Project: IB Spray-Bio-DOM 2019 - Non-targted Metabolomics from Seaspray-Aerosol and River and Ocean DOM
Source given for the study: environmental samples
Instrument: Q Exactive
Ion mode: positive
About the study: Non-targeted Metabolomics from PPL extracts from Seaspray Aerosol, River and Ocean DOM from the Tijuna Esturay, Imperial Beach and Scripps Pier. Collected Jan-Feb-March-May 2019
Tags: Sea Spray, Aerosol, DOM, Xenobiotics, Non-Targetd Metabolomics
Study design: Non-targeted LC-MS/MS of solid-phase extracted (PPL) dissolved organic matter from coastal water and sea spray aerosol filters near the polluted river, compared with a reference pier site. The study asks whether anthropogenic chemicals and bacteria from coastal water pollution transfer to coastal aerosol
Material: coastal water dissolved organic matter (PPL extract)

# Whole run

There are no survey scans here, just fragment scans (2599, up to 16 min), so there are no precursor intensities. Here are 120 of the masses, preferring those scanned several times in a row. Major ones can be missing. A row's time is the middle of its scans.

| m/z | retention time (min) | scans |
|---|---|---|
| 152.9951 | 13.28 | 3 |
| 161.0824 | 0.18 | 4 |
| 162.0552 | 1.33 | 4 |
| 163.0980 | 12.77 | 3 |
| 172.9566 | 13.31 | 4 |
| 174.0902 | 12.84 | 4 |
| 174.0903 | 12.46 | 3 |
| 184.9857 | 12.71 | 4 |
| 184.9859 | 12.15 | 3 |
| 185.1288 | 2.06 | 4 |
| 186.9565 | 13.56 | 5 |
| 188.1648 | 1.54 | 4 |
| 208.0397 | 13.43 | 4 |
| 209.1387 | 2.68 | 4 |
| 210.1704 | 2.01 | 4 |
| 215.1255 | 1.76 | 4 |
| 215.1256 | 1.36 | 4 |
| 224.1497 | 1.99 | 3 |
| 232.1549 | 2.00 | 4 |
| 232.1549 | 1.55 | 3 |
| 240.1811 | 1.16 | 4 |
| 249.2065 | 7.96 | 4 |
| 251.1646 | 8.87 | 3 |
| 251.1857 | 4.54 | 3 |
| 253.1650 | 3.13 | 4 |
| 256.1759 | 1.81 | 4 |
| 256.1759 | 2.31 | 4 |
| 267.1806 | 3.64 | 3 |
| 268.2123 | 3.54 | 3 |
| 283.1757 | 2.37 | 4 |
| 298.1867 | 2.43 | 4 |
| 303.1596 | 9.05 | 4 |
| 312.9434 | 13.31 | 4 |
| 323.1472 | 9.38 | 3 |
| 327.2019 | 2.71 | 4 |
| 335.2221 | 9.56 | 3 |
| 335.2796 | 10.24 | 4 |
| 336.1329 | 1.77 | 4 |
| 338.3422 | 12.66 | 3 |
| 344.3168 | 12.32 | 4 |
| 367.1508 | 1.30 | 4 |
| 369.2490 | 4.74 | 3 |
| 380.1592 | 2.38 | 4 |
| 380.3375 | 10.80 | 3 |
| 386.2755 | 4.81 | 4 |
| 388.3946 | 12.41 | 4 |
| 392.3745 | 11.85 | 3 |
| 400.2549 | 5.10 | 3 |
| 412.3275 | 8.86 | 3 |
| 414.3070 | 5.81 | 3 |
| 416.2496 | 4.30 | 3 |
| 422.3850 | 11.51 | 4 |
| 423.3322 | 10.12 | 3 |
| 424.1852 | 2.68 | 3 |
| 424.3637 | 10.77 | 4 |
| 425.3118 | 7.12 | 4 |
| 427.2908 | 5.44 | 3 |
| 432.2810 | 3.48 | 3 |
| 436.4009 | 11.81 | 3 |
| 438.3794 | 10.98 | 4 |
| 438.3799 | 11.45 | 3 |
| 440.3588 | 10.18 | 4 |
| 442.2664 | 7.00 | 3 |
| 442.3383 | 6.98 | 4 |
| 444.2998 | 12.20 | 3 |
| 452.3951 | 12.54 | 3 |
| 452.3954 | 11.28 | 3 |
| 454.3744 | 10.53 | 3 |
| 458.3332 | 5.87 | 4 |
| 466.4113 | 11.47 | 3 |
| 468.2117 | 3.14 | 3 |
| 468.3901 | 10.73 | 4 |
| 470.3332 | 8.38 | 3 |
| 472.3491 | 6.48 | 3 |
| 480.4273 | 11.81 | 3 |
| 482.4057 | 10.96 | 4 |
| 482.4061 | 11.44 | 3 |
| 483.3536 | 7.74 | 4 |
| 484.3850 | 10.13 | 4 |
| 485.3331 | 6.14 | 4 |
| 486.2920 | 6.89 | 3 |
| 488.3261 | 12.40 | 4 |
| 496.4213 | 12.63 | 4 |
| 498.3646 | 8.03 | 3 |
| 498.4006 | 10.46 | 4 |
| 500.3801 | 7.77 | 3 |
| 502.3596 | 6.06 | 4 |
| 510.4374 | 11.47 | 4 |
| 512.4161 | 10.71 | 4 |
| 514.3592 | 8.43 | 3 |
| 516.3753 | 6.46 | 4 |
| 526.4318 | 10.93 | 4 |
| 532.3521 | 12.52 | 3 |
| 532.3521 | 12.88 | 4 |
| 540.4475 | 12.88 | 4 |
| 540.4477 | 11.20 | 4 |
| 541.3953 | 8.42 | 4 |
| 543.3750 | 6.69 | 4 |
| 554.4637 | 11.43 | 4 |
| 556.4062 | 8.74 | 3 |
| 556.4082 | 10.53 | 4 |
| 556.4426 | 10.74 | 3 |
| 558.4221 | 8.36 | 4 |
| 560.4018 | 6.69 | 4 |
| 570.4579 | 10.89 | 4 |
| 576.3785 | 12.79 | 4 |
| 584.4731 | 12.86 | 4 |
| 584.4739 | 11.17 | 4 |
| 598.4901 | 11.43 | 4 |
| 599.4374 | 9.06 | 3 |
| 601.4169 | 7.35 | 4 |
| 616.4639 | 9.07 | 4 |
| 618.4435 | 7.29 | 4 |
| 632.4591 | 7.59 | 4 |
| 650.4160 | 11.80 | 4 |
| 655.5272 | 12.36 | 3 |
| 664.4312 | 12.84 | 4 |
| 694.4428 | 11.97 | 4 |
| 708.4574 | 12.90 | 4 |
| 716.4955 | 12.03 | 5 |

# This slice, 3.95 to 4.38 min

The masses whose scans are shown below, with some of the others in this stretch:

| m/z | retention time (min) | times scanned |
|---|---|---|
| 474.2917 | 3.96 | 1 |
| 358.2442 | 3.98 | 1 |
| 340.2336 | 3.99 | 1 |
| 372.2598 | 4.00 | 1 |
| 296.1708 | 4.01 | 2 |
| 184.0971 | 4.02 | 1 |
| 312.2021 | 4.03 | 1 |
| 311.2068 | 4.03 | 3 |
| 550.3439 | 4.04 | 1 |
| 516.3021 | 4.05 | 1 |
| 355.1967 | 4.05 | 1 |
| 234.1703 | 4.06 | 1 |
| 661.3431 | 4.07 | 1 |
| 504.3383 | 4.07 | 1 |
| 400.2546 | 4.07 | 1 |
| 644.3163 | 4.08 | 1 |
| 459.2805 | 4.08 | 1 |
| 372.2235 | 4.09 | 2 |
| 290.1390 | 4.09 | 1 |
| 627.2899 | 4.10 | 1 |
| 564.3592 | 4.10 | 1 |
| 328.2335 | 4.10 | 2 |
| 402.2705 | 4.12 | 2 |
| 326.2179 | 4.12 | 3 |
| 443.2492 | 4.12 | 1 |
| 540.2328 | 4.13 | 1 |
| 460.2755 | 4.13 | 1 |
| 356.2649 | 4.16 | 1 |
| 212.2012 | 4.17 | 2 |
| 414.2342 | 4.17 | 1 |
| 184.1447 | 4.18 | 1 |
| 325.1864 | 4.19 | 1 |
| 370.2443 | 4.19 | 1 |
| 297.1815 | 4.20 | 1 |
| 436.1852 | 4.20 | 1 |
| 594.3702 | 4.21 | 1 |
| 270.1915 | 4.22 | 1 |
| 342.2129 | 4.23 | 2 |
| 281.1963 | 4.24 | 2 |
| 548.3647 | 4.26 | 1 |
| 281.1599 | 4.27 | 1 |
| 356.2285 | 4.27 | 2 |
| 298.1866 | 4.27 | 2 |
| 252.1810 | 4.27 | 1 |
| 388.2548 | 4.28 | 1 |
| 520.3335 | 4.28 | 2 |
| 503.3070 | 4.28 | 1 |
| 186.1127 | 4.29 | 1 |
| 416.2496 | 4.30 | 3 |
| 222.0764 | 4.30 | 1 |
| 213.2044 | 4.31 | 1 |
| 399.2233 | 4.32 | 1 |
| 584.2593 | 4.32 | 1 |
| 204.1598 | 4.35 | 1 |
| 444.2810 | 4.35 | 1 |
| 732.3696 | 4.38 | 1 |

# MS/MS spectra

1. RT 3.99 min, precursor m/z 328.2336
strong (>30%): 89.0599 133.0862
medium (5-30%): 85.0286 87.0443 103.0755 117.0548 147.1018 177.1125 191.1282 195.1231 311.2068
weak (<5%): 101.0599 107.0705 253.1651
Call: Likely formula C14H30O7 ([M+NH4]+, ion C14H34NO7+). Class: Organooxygen compounds.
Peaks:
  311.2068 C14H31O7+
  195.1231 C8H19O5+
  177.1125 C8H17O4+
  147.1018 C7H15O3+
  117.0548 C5H9O3+
  103.0755 C5H11O2+
  101.0599 C5H9O2+
  89.0599 C4H9O2+
  87.0443 C4H7O2+
  85.0286 C4H5O2+
Chance of each structure for C14H30O7 [M+NH4]+:
  OCCCOCCOCCOCCOCCOCCCO (0.10)
  OCCCOCCCOCCOCCOCCOCCO (in silico) (0.05)
  CC(O)COC(C)COCCOCCOCCOCCO (in silico) (0.04)
  other (0.81)

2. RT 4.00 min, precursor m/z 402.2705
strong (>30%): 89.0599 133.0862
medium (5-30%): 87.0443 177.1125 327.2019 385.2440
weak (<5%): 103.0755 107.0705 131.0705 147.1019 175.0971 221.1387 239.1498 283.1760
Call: Likely formula C17H36O9 ([M+NH4]+, ion C17H40NO9+).
Peaks:
  385.2440 C17H37O9+
  327.2019 C14H31O8+
  177.1125 C8H17O4+
  131.0705 C6H11O3+
  89.0599 C4H9O2+
  87.0443 C4H7O2+
Chance of each structure for C17H36O9 [M+NH4]+:
  COCCOCCOCCOCCOCCOCCOCCOCCO (0.23)
  OCCOCCOCCOCCCOCCOCCOCCOCCO (in silico) (0.06)
  OCCOCCOCCCOCCOCCOCCOCCOCCO (in silico) (0.03)
  other (0.68)

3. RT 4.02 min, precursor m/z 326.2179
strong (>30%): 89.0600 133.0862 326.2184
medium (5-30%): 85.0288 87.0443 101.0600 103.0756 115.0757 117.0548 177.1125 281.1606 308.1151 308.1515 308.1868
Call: Likely formula C14H28O7 ([M+NH4]+, ion C14H32NO7+).
Peaks:
  326.2184 precursor
  281.1606 C12H25O7+
  177.1125 C8H17O4+
  117.0548 C5H9O3+
  115.0757 C6H11O2+
  103.0756 C5H11O2+
  101.0600 C5H9O2+
  89.0600 C4H9O2+
  87.0443 C4H7O2+
  85.0288 C4H5O2+
Chance of each structure:
  C=COCCOCCOCCOCCOCCOCCO as [M+NH4]+ (0.10)
  21-Crown-7, C1COCCOCCOCCOCCOCCOCCO1 as [M+NH4]+ (0.08)
  NCCOCCOCCOCCOCCOCCOCCO as [M+H]+ (0.04)
  other (0.78)

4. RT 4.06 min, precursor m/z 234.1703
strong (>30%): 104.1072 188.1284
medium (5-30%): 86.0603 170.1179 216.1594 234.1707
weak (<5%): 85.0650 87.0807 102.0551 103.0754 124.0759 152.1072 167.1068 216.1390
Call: Composition C11H24NO4+; not identified further. Class: Organooxygen compounds.
Peaks:
  234.1707 precursor
  216.1594 C11H22NO3+
  188.1284 C9H18NO3+
  170.1179 C9H16NO2+
  104.1072 C5H14NO+
  102.0551 C4H8NO2+
  86.0603 C4H8NO+

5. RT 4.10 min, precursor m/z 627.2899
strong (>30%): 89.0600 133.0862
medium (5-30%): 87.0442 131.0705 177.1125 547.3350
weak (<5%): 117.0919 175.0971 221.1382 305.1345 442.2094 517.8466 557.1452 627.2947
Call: Tentatively O=S(=O)(O)OCCOCCOCCOCCOCCOCCOCCOCCOCCOCCOCCOCCO (C24H50O16S, [M+H]+).
Peaks:
  627.2947 precursor
  547.3350 C24H51O13+
  221.1382 C10H21O5+
  177.1125 C8H17O4+
  131.0705 C6H11O3+
  89.0600 C4H9O2+
  87.0442 C4H7O2+
Chance of each structure for C24H50O16S [M+H]+:
  O=S(=O)(O)OCCOCCOCCOCCOCCOCCOCCOCCOCCOCCOCCOCCO (0.64)
  other (0.36)

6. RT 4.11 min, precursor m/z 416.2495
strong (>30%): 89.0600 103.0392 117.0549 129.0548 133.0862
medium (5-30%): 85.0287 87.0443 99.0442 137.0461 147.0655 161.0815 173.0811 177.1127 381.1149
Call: Likely formula C17H34O10 ([M+NH4]+, ion C17H38NO10+).
Peaks:
  177.1127 C8H17O4+
  173.0811 C8H13O4+
  161.0815 C7H13O4+
  147.0655 C6H11O4+
  129.0548 C6H9O3+
  117.0549 C5H9O3+
  103.0392 C4H7O3+
  99.0442 C5H7O2+
  89.0600 C4H9O2+
  87.0443 C4H7O2+
  85.0287 C4H5O2+
Chance of each structure for C17H34O10 [M+NH4]+:
  COC(=O)COCCOCCOCCOCCOCCOCCOCCO (0.26)
  other (0.74)

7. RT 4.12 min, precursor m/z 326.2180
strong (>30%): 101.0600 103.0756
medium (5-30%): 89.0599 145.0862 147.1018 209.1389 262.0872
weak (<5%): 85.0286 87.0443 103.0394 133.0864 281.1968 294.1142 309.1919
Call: Level 3: related to the [M+NH4]+ ion of 2,5,8,11,14,17-Hexaoxaoctadecane, COCCOCCOCCOCCOCCOC, with +C2H2O (+42.0106 Da). 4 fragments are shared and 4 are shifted. So [M+NH4]+ of C14H28O7. Treat the relationship as a lead only.
Peaks:
  147.1018 C7H15O3+
  145.0862 C7H13O3+
  103.0756 C5H11O2+
  101.0600 C5H9O2+
  89.0599 C4H9O2+
  87.0443 C4H7O2+

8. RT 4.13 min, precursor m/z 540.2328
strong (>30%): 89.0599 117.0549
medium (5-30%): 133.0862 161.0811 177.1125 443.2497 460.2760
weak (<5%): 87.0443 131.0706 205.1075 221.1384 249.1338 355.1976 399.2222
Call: Candidate ion formulas, none certain: C19H42NO14S+, score 0.12. Mass differences fit SO3 to 460.2760. Low-mass fragments fit 161.0811 C7H13O4+, 117.0549 C5H9O3+, 89.0599 C4H9O2+.

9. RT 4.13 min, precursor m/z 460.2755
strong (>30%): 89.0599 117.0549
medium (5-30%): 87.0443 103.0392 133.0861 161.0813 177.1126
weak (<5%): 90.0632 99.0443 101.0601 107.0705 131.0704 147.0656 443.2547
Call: Tentatively COC(=O)COCCOCCOCCOCCOCCOCCOCCOCCO (C19H38O11, [M+NH4]+).
Peaks:
  177.1126 C8H17O4+
  161.0813 C7H13O4+
  117.0549 C5H9O3+
  103.0392 C4H7O3+
  89.0599 C4H9O2+
  87.0443 C4H7O2+
Chance of each structure for C19H38O11 [M+NH4]+:
  COC(=O)COCCOCCOCCOCCOCCOCCOCCOCCO (0.56)
  O=C(O)CCOCCOCCOCCOCCOCCOCCOCCOCCO (0.15)
  other (0.29)

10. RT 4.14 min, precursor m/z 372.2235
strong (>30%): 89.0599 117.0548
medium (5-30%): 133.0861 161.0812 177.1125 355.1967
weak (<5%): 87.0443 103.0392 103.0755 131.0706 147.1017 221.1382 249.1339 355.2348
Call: Likely COC(=O)COCCOCCOCCOCCOCCOCCO (C15H30O9, [M+NH4]+).
Peaks:
  355.1967 C15H31O9+
  177.1125 C8H17O4+ (piece *CCOCCOCCOCCO)
  161.0812 C7H13O4+
  117.0548 C5H9O3+
  89.0599 C4H9O2+ (piece *CCOCCO)
Chance of each structure for C15H30O9 [M+NH4]+:
  COC(=O)COCCOCCOCCOCCOCCOCCO (0.73)
  O=C(O)CCOCCOCCOCCOCCOCCOCCO (0.05)
  other (0.22)

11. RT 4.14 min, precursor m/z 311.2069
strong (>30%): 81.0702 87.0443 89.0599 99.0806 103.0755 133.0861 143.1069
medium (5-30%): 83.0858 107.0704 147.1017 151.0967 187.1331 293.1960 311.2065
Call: Likely formula C14H30O7 ([M+H]+, ion C14H31O7+).
Peaks:
  311.2065 precursor
  293.1960 C14H29O6+
  151.0967 C6H15O4+
  147.1017 C7H15O3+
  143.1069 C8H15O2+
  107.0704 C4H11O3+
  103.0755 C5H11O2+
  99.0806 C6H11O+
  89.0599 C4H9O2+
  87.0443 C4H7O2+
  83.0858 C6H11+
  81.0702 C6H9+

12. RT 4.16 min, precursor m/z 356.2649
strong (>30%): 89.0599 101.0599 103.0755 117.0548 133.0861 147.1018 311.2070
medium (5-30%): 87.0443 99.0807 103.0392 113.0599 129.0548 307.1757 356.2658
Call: Likely formula C16H34O7 ([M+NH4]+, ion C16H38NO7+). A better scan would help confirm this.
Peaks:
  356.2658 precursor
  311.2070 C14H31O7+
  147.1018 C7H15O3+
  129.0548 C6H9O3+
  117.0548 C5H9O3+
  113.0599 C6H9O2+
  103.0755 C5H11O2+
  103.0392 C4H7O3+
  101.0599 C5H9O2+
  99.0807 C6H11O+
  89.0599 C4H9O2+
  87.0443 C4H7O2+

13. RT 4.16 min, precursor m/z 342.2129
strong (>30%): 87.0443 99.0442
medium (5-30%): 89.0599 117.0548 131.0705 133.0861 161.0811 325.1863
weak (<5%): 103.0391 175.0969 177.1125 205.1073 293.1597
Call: Likely formula C14H28O8 ([M+NH4]+, ion C14H32NO8+).
Peaks:
  325.1863 C14H29O8+
  161.0811 C7H13O4+
  131.0705 C6H11O3+
  117.0548 C5H9O3+
  103.0391 C4H7O3+
  99.0442 C5H7O2+
  89.0599 C4H9O2+
  87.0443 C4H7O2+
Chance of each structure for C14H28O8 [M+NH4]+:
  COC(=O)CCOCCOCCOCCOCCOCCO (0.23)
  other (0.77)

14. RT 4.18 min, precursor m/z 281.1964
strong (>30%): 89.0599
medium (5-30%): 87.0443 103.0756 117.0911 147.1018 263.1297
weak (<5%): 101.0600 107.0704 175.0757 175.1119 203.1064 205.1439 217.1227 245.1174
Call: Likely formula C13H28O6 ([M+H]+, ion C13H29O6+). Class: Organooxygen compounds.
Peaks:
  147.1018 C7H15O3+
  117.0911 C6H13O2+
  107.0704 C4H11O3+
  103.0756 C5H11O2+
  101.0600 C5H9O2+
  89.0599 C4H9O2+
  87.0443 C4H7O2+

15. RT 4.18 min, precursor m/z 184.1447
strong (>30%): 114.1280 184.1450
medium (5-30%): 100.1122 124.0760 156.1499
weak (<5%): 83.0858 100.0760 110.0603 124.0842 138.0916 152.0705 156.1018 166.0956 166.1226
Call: Likely formula C9H17N3O ([M+H]+, ion C9H18N3O+).
Peaks:
  184.1450 precursor
  156.1499 C8H18N3+
  138.0916 C8H12NO+
  124.0760 C7H10NO+
  114.1280 C7H16N+
  100.1122 C6H14N+
  83.0858 C6H11+
Chance of each structure for C9H17N3O [M+H]+:
  2-amino-4-hexyl-1,4-dihydroimidazol-5-one, CCCCCCC1N=C(N)NC1=O (0.14)
  CCCCCC1C(=O)N=C(N)N1C (in silico) (0.09)
  other (0.77)

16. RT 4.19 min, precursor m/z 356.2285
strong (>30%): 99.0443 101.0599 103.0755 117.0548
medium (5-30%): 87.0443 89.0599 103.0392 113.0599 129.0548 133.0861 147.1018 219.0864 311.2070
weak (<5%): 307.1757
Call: Likely formula C15H30O8 ([M+NH4]+, ion C15H34NO8+).
Peaks:
  311.2070 C14H31O7+
  307.1757 C14H27O7+
  147.1018 C7H15O3+
  129.0548 C6H9O3+
  117.0548 C5H9O3+
  113.0599 C6H9O2+
  103.0755 C5H11O2+
  103.0392 C4H7O3+
  101.0599 C5H9O2+
  99.0443 C5H7O2+
  89.0599 C4H9O2+
  87.0443 C4H7O2+

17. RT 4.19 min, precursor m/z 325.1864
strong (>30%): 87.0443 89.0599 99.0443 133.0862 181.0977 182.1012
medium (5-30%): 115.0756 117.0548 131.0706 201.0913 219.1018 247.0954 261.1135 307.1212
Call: Elutes with scan 13, and the two masses fit one molecule, C14H28O8, as [M+NH4]+ there and [M+H]+ here. That would make the ion C14H29O8+.
Peaks:
  131.0706 C6H11O3+
  117.0548 C5H9O3+
  115.0756 C6H11O2+
  99.0443 C5H7O2+
  89.0599 C4H9O2+
  87.0443 C4H7O2+
Chance of each structure for C14H28O8 [M+H]+:
  COC(=O)CCOCCOCCOCCOCCOCCO (0.14)
  other (0.86)

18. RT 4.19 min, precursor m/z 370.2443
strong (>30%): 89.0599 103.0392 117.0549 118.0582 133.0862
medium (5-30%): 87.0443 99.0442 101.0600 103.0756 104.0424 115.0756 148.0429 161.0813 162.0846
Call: Tentative composition C16H36NO8+.
Peaks:
  161.0813 C7H13O4+
  117.0549 C5H9O3+
  115.0756 C6H11O2+
  103.0756 C5H11O2+
  103.0392 C4H7O3+
  101.0600 C5H9O2+
  99.0442 C5H7O2+
  89.0599 C4H9O2+
  87.0443 C4H7O2+

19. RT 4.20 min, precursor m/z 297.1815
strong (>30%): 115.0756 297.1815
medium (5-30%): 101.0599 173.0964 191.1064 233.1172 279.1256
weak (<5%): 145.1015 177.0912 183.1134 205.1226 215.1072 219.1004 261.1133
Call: Tentative composition C15H25N2O4+.
Peaks:
  297.1815 precursor
  233.1172 C14H17O3+
  215.1072 C14H15O2+
  205.1226 C13H17O2+
  191.1064 C12H15O2+
  183.1134 C9H15N2O2+
  177.0912 C11H13O2+
  173.0964 C12H13O+
  145.1015 C11H13+
  115.0756 C6H11O2+
  101.0599 C5H9O2+

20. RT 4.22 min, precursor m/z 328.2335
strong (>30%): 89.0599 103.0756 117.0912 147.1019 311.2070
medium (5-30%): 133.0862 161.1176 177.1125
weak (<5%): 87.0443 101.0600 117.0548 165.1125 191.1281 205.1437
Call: [M+NH4]+ of C14H30O7; a weak lead is COCCOCCOCCOCCOCCOCCOC or something close to it.
Peaks:
  311.2070 C14H31O7+
  177.1125 C8H17O4+
  161.1176 C8H17O3+
  147.1019 C7H15O3+
  117.0912 C6H13O2+
  117.0548 C5H9O3+
  103.0756 C5H11O2+
  89.0599 C4H9O2+
Chance of each structure for C14H30O7 [M+NH4]+:
  COCCOCCOCCOCCOCCOCCOC (0.32)
  COCCOCCOCCOCCCOCCOCCO (0.06)
  OCCOCCOCCCOCCCOCCOCCO (0.05)
  other (0.57)

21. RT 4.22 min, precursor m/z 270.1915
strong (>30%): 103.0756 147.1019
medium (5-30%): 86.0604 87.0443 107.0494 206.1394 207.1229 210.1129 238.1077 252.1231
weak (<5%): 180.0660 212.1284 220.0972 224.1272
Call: Likely formula C11H24O6 ([M+NH4]+, ion C11H28NO6+). Class: Organooxygen compounds.
Peaks:
  207.1229 C9H19O5+
  206.1394 C9H20NO4+
  147.1019 C7H15O3+
  107.0494 C7H7O+
  103.0756 C5H11O2+
  87.0443 C4H7O2+
Chance of each structure for C11H24O6 [M+NH4]+:
  1,1-dimethoxy-2-[2-[2-(2-methoxyethoxy)ethoxy]ethoxy]ethane, COCCOCCOCCOCC(OC)OC (0.33)
  2,5,8,11,14-Pentaoxahexadecan-16-ol, COCCOCCOCCOCCOCCO (0.31)
  other (0.36)

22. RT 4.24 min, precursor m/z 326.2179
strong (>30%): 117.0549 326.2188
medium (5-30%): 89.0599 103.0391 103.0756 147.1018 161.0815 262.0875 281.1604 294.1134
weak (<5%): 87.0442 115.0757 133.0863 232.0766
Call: Likely formula C14H28O7 ([M+NH4]+, ion C14H32NO7+).
Peaks:
  326.2188 precursor
  281.1604 C12H25O7+
  161.0815 C7H13O4+
  147.1018 C7H15O3+
  117.0549 C5H9O3+
  115.0757 C6H11O2+
  103.0756 C5H11O2+
  103.0391 C4H7O3+
  89.0599 C4H9O2+
  87.0442 C4H7O2+

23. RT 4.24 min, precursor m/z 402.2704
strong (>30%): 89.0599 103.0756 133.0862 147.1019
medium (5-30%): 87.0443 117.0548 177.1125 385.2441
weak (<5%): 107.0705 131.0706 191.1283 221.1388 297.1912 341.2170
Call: Likely COCCOCCOCCOCCOCCOCCOCCOCCO (C17H36O9, [M+NH4]+). Class: Organooxygen compounds.
Peaks:
  385.2441 C17H37O9+
  177.1125 C8H17O4+
  147.1019 C7H15O3+ (piece *CCOCCOCCOC)
  117.0548 C5H9O3+
  103.0756 C5H11O2+ (piece *CCOCCOC)
  89.0599 C4H9O2+
  87.0443 C4H7O2+
Chance of each structure for C17H36O9 [M+NH4]+:
  COCCOCCOCCOCCOCCOCCOCCOCCO (0.77)
  other (0.23)

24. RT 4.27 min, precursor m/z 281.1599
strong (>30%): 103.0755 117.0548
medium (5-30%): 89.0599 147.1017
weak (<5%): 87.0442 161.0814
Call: Likely formula C12H24O7 ([M+H]+, ion C12H25O7+).
Peaks:
  147.1017 C7H15O3+
  117.0548 C5H9O3+
  103.0755 C5H11O2+
  89.0599 C4H9O2+
Chance of each structure for C12H24O7 [M+H]+:
  COCCOCCOCCOCCOCC(=O)OC (0.47)
  COCCOCCOCCOCCOC(=O)COC (0.04)
  other (0.49)

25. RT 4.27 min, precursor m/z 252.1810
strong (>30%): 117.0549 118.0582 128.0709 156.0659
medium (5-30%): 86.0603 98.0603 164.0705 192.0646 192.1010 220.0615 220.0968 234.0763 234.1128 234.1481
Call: Tentative composition C11H26NO5+. This ion alone may not settle the call.

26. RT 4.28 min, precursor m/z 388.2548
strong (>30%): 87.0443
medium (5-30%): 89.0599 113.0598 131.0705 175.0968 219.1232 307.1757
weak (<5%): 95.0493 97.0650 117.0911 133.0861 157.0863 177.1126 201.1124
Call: Tentatively Octaethylene glycol, OCCOCCOCCOCCOCCOCCOCCOCCO (C16H34O9, [M+NH4]+).
Peaks:
  307.1757 C14H27O7+
  175.0968 C8H15O4+
  131.0705 C6H11O3+
  113.0598 C6H9O2+
  89.0599 C4H9O2+
  87.0443 C4H7O2+
Chance of each structure for C16H34O9 [M+NH4]+:
  Octaethylene glycol, OCCOCCOCCOCCOCCOCCOCCOCCO (0.66)
  other (0.34)

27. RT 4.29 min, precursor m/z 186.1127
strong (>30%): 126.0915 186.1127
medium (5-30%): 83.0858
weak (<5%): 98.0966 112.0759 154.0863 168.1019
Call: Composition C9H16NO3+; not identified further.
Peaks:
  186.1127 precursor
  126.0915 C7H12NO+
  83.0858 C6H11+

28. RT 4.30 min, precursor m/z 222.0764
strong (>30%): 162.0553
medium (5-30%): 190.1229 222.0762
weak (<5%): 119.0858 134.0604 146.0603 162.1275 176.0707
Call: Likely formula C11H11NO4 ([M+H]+, ion C11H12NO4+).
Peaks:
  222.0762 precursor
  162.0553 C9H8NO2+

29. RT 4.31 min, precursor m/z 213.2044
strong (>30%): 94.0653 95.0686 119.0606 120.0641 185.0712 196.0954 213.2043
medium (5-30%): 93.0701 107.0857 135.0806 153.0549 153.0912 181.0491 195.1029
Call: Tentative composition C13H26NO+. The selected precursor is its M+1 isotope peak.

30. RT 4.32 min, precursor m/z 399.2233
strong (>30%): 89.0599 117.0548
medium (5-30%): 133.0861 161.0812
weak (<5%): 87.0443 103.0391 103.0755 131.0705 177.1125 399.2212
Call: This mass peaks at the same time as that of scan 6, and together they fit one molecule, C17H34O10, as [M+NH4]+ there and [M+H]+ here. Tentatively COC(=O)COCCOCCOCCOCCOCCOCCOCCO (C17H34O10, [M+H]+).
Peaks:
  399.2212 precursor
  161.0812 C7H13O4+
  117.0548 C5H9O3+
  89.0599 C4H9O2+
Chance of each structure for C17H34O10 [M+H]+:
  COC(=O)COCCOCCOCCOCCOCCOCCOCCO (0.60)
  O=C(O)CCOCCOCCOCCOCCOCCOCCOCCO (0.05)
  other (0.35)

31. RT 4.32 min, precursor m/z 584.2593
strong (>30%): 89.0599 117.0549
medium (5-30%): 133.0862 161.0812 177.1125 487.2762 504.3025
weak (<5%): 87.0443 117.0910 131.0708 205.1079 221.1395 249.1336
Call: Likely formula C21H42O15S ([M+NH4]+, ion C21H46NO15S+).
Peaks:
  504.3025 C21H46NO12+
  487.2762 C21H43O12+
  177.1125 C8H17O4+
  161.0812 C7H13O4+
  117.0549 C5H9O3+
  89.0599 C4H9O2+
Chance of each structure for C21H42O15S [M+NH4]+:
  COC(=O)COCCOCCOCCOCCOCCOCCOCCOCCOCCOS(=O)(=O)O (in silico) (0.16)
  other (0.84)

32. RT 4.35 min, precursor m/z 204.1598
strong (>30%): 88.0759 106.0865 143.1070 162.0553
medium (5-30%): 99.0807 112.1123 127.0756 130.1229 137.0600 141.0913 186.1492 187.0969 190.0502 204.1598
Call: Tentatively N,N-bis(2-hydroxyethyl)hexanamide, CCCCCC(=O)N(CCO)CCO (C10H21NO3, [M+H]+).
Peaks:
  204.1598 precursor
  186.1492 C10H20NO2+
  143.1070 C8H15O2+
  141.0913 C8H13O2+
  130.1229 C7H16NO+
  127.0756 C7H11O2+
  112.1123 C7H14N+
  106.0865 C4H12NO2+
  99.0807 C6H11O+
  88.0759 C4H10NO+
Chance of each structure for C10H21NO3 [M+H]+:
  N,N-bis(2-hydroxyethyl)hexanamide, CCCCCC(=O)N(CCO)CCO (0.50)
  other (0.50)

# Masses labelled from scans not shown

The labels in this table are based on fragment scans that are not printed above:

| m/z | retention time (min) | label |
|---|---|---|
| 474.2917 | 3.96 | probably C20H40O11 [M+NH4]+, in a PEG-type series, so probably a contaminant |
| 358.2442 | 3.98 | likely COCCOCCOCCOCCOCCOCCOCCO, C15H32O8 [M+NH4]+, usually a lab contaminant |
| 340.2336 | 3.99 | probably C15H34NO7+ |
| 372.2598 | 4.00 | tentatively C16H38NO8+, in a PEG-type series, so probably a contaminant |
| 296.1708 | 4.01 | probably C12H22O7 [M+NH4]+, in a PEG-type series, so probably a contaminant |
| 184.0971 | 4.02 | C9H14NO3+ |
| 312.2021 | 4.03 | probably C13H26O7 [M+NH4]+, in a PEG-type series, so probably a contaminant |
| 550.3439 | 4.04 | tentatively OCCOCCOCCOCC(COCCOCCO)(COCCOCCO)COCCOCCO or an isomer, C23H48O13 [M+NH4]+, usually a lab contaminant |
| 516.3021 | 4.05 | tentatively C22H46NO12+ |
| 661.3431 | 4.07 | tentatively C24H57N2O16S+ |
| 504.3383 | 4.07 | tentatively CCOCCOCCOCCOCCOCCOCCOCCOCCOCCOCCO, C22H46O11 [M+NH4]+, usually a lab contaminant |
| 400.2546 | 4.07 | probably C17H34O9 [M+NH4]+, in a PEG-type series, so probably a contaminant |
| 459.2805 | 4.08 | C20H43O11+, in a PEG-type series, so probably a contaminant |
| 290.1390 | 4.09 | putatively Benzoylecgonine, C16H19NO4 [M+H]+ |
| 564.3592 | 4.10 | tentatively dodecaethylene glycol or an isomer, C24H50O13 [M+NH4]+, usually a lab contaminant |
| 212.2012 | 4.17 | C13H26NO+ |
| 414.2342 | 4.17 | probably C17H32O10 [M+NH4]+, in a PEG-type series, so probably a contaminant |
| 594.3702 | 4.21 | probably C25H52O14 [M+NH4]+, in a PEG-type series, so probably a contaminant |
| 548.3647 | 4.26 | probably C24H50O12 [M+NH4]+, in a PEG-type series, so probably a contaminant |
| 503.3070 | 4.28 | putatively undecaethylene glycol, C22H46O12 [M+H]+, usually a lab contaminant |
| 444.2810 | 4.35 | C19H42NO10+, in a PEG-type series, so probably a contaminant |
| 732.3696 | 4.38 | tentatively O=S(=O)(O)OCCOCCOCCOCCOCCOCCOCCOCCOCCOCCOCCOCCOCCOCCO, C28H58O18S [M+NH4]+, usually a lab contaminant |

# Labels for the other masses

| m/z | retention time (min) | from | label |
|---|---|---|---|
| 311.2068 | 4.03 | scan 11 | probably C14H30O7 [M+H]+, in a PEG-type series, so probably a contaminant |
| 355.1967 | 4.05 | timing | probably [M+H]+ of the molecule that gives 372.2235 (likely COC(=O)COCCOCCOCCOCCOCCOCCO), usually a lab contaminant |
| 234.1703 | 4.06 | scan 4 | C11H24NO4+ |
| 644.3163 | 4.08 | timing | probably [M+NH4]+ of the molecule that gives 627.2899 (C24H50O16S), usually a lab contaminant |
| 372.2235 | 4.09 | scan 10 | likely COC(=O)COCCOCCOCCOCCOCCOCCO, C15H30O9 [M+NH4]+, usually a lab contaminant |
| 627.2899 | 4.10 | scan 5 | tentatively O=S(=O)(O)OCCOCCOCCOCCOCCOCCOCCOCCOCCOCCOCCOCCO, C24H50O16S [M+H]+, usually a lab contaminant |
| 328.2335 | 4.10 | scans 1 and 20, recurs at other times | tentatively COCCOCCOCCOCCOCCOCCOC or an isomer, C14H30O7 [M+NH4]+, usually a lab contaminant (perhaps background, or a peak's tail) |
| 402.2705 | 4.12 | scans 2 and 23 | likely COCCOCCOCCOCCOCCOCCOCCOCCO, C17H36O9 [M+NH4]+, usually a lab contaminant |
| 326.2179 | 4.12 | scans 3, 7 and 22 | probably C14H28O7 [M+NH4]+ |
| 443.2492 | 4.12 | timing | probably [M+H]+ of the molecule that gives 460.2755 (tentatively COC(=O)COCCOCCOCCOCCOCCOCCOCCOCCO), usually a lab contaminant |
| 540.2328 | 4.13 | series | probably an ethoxylated polymer, one of a series with steps of C2H4O |
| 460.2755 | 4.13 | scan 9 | tentatively COC(=O)COCCOCCOCCOCCOCCOCCOCCOCCO, C19H38O11 [M+NH4]+, usually a lab contaminant |
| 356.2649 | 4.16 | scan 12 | probably C16H34O7 [M+NH4]+ |
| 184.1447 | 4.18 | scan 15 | probably C9H17N3O [M+H]+ |
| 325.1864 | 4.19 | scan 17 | probably C14H28O8 [M+H]+ |
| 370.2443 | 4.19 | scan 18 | tentatively C16H36NO8+ |
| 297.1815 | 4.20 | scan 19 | tentatively C15H25N2O4+ |
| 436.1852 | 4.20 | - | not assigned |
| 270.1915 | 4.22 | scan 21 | probably C11H24O6 [M+NH4]+ |
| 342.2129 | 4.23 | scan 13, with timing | probably [M+NH4]+ of the molecule that gives 325.1864 (C14H28O8) |
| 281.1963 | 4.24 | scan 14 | probably C13H28O6 [M+H]+ |
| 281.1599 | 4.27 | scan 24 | probably C12H24O7 [M+H]+ |
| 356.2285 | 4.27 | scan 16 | probably C15H30O8 [M+NH4]+, in a PEG-type series, so probably a contaminant |
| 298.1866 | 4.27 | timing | probably [M+NH4]+ of the molecule that gives 281.1599 (C12H24O7) |
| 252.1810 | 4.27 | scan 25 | tentatively C11H26NO5+ |
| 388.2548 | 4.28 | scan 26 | tentatively Octaethylene glycol, C16H34O9 [M+NH4]+, usually a lab contaminant |
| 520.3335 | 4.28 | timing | probably [M+NH4]+ of the molecule that gives 503.3070 (putatively undecaethylene glycol), usually a lab contaminant |
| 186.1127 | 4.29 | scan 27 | C9H16NO3+ |
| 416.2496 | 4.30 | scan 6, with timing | probably [M+NH4]+ of the molecule that gives 399.2233 (tentatively COC(=O)COCCOCCOCCOCCOCCOCCOCCO), usually a lab contaminant |
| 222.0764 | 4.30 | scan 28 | probably C11H11NO4 [M+H]+ |
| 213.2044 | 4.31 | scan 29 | perhaps an isotope peak of C13H26NO+ |
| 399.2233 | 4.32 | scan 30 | tentatively COC(=O)COCCOCCOCCOCCOCCOCCOCCO, C17H34O10 [M+H]+, usually a lab contaminant |
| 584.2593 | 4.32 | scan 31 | probably C21H42O15S [M+NH4]+, in a PEG-type series, so probably a contaminant |
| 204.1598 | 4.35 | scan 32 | tentatively N,N-bis(2-hydroxyethyl)hexanamide, C10H21NO3 [M+H]+, usually a lab contaminant |

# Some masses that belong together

- At 4.09 min, 2 masses probably come from one molecule, likely COC(=O)COCCOCCOCCOCCOCCOCCO (C15H30O9), usually a lab contaminant: 372.2235 [M+NH4]+ and 355.1967 [M+H]+.
- At 4.10 min, 2 masses probably come from one molecule, tentatively O=S(=O)(O)OCCOCCOCCOCCOCCOCCOCCOCCOCCOCCOCCOCCO (C24H50O16S), usually a lab contaminant: 627.2899 [M+H]+ and 644.3163 [M+NH4]+.
- At 4.13 min, 2 masses probably come from one molecule, tentatively COC(=O)COCCOCCOCCOCCOCCOCCOCCOCCO (C19H38O11), usually a lab contaminant: 460.2755 [M+NH4]+ and 443.2492 [M+H]+.
- At 4.19 min, 2 masses probably come from one molecule, C14H28O8: 325.1864 [M+H]+ and 342.2129 [M+NH4]+.
- At 4.27 min, 2 masses probably come from one molecule, C12H24O7: 281.1599 [M+H]+ and 298.1866 [M+NH4]+.
- At 4.28 min, 2 masses probably come from one molecule, putatively undecaethylene glycol (C22H46O12), usually a lab contaminant: 503.3070 [M+H]+ and 520.3335 [M+NH4]+.
- At 4.32 min, 2 masses probably come from one molecule, tentatively COC(=O)COCCOCCOCCOCCOCCOCCOCCO (C17H34O10), usually a lab contaminant: 399.2233 [M+H]+ and 416.2496 [M+NH4]+.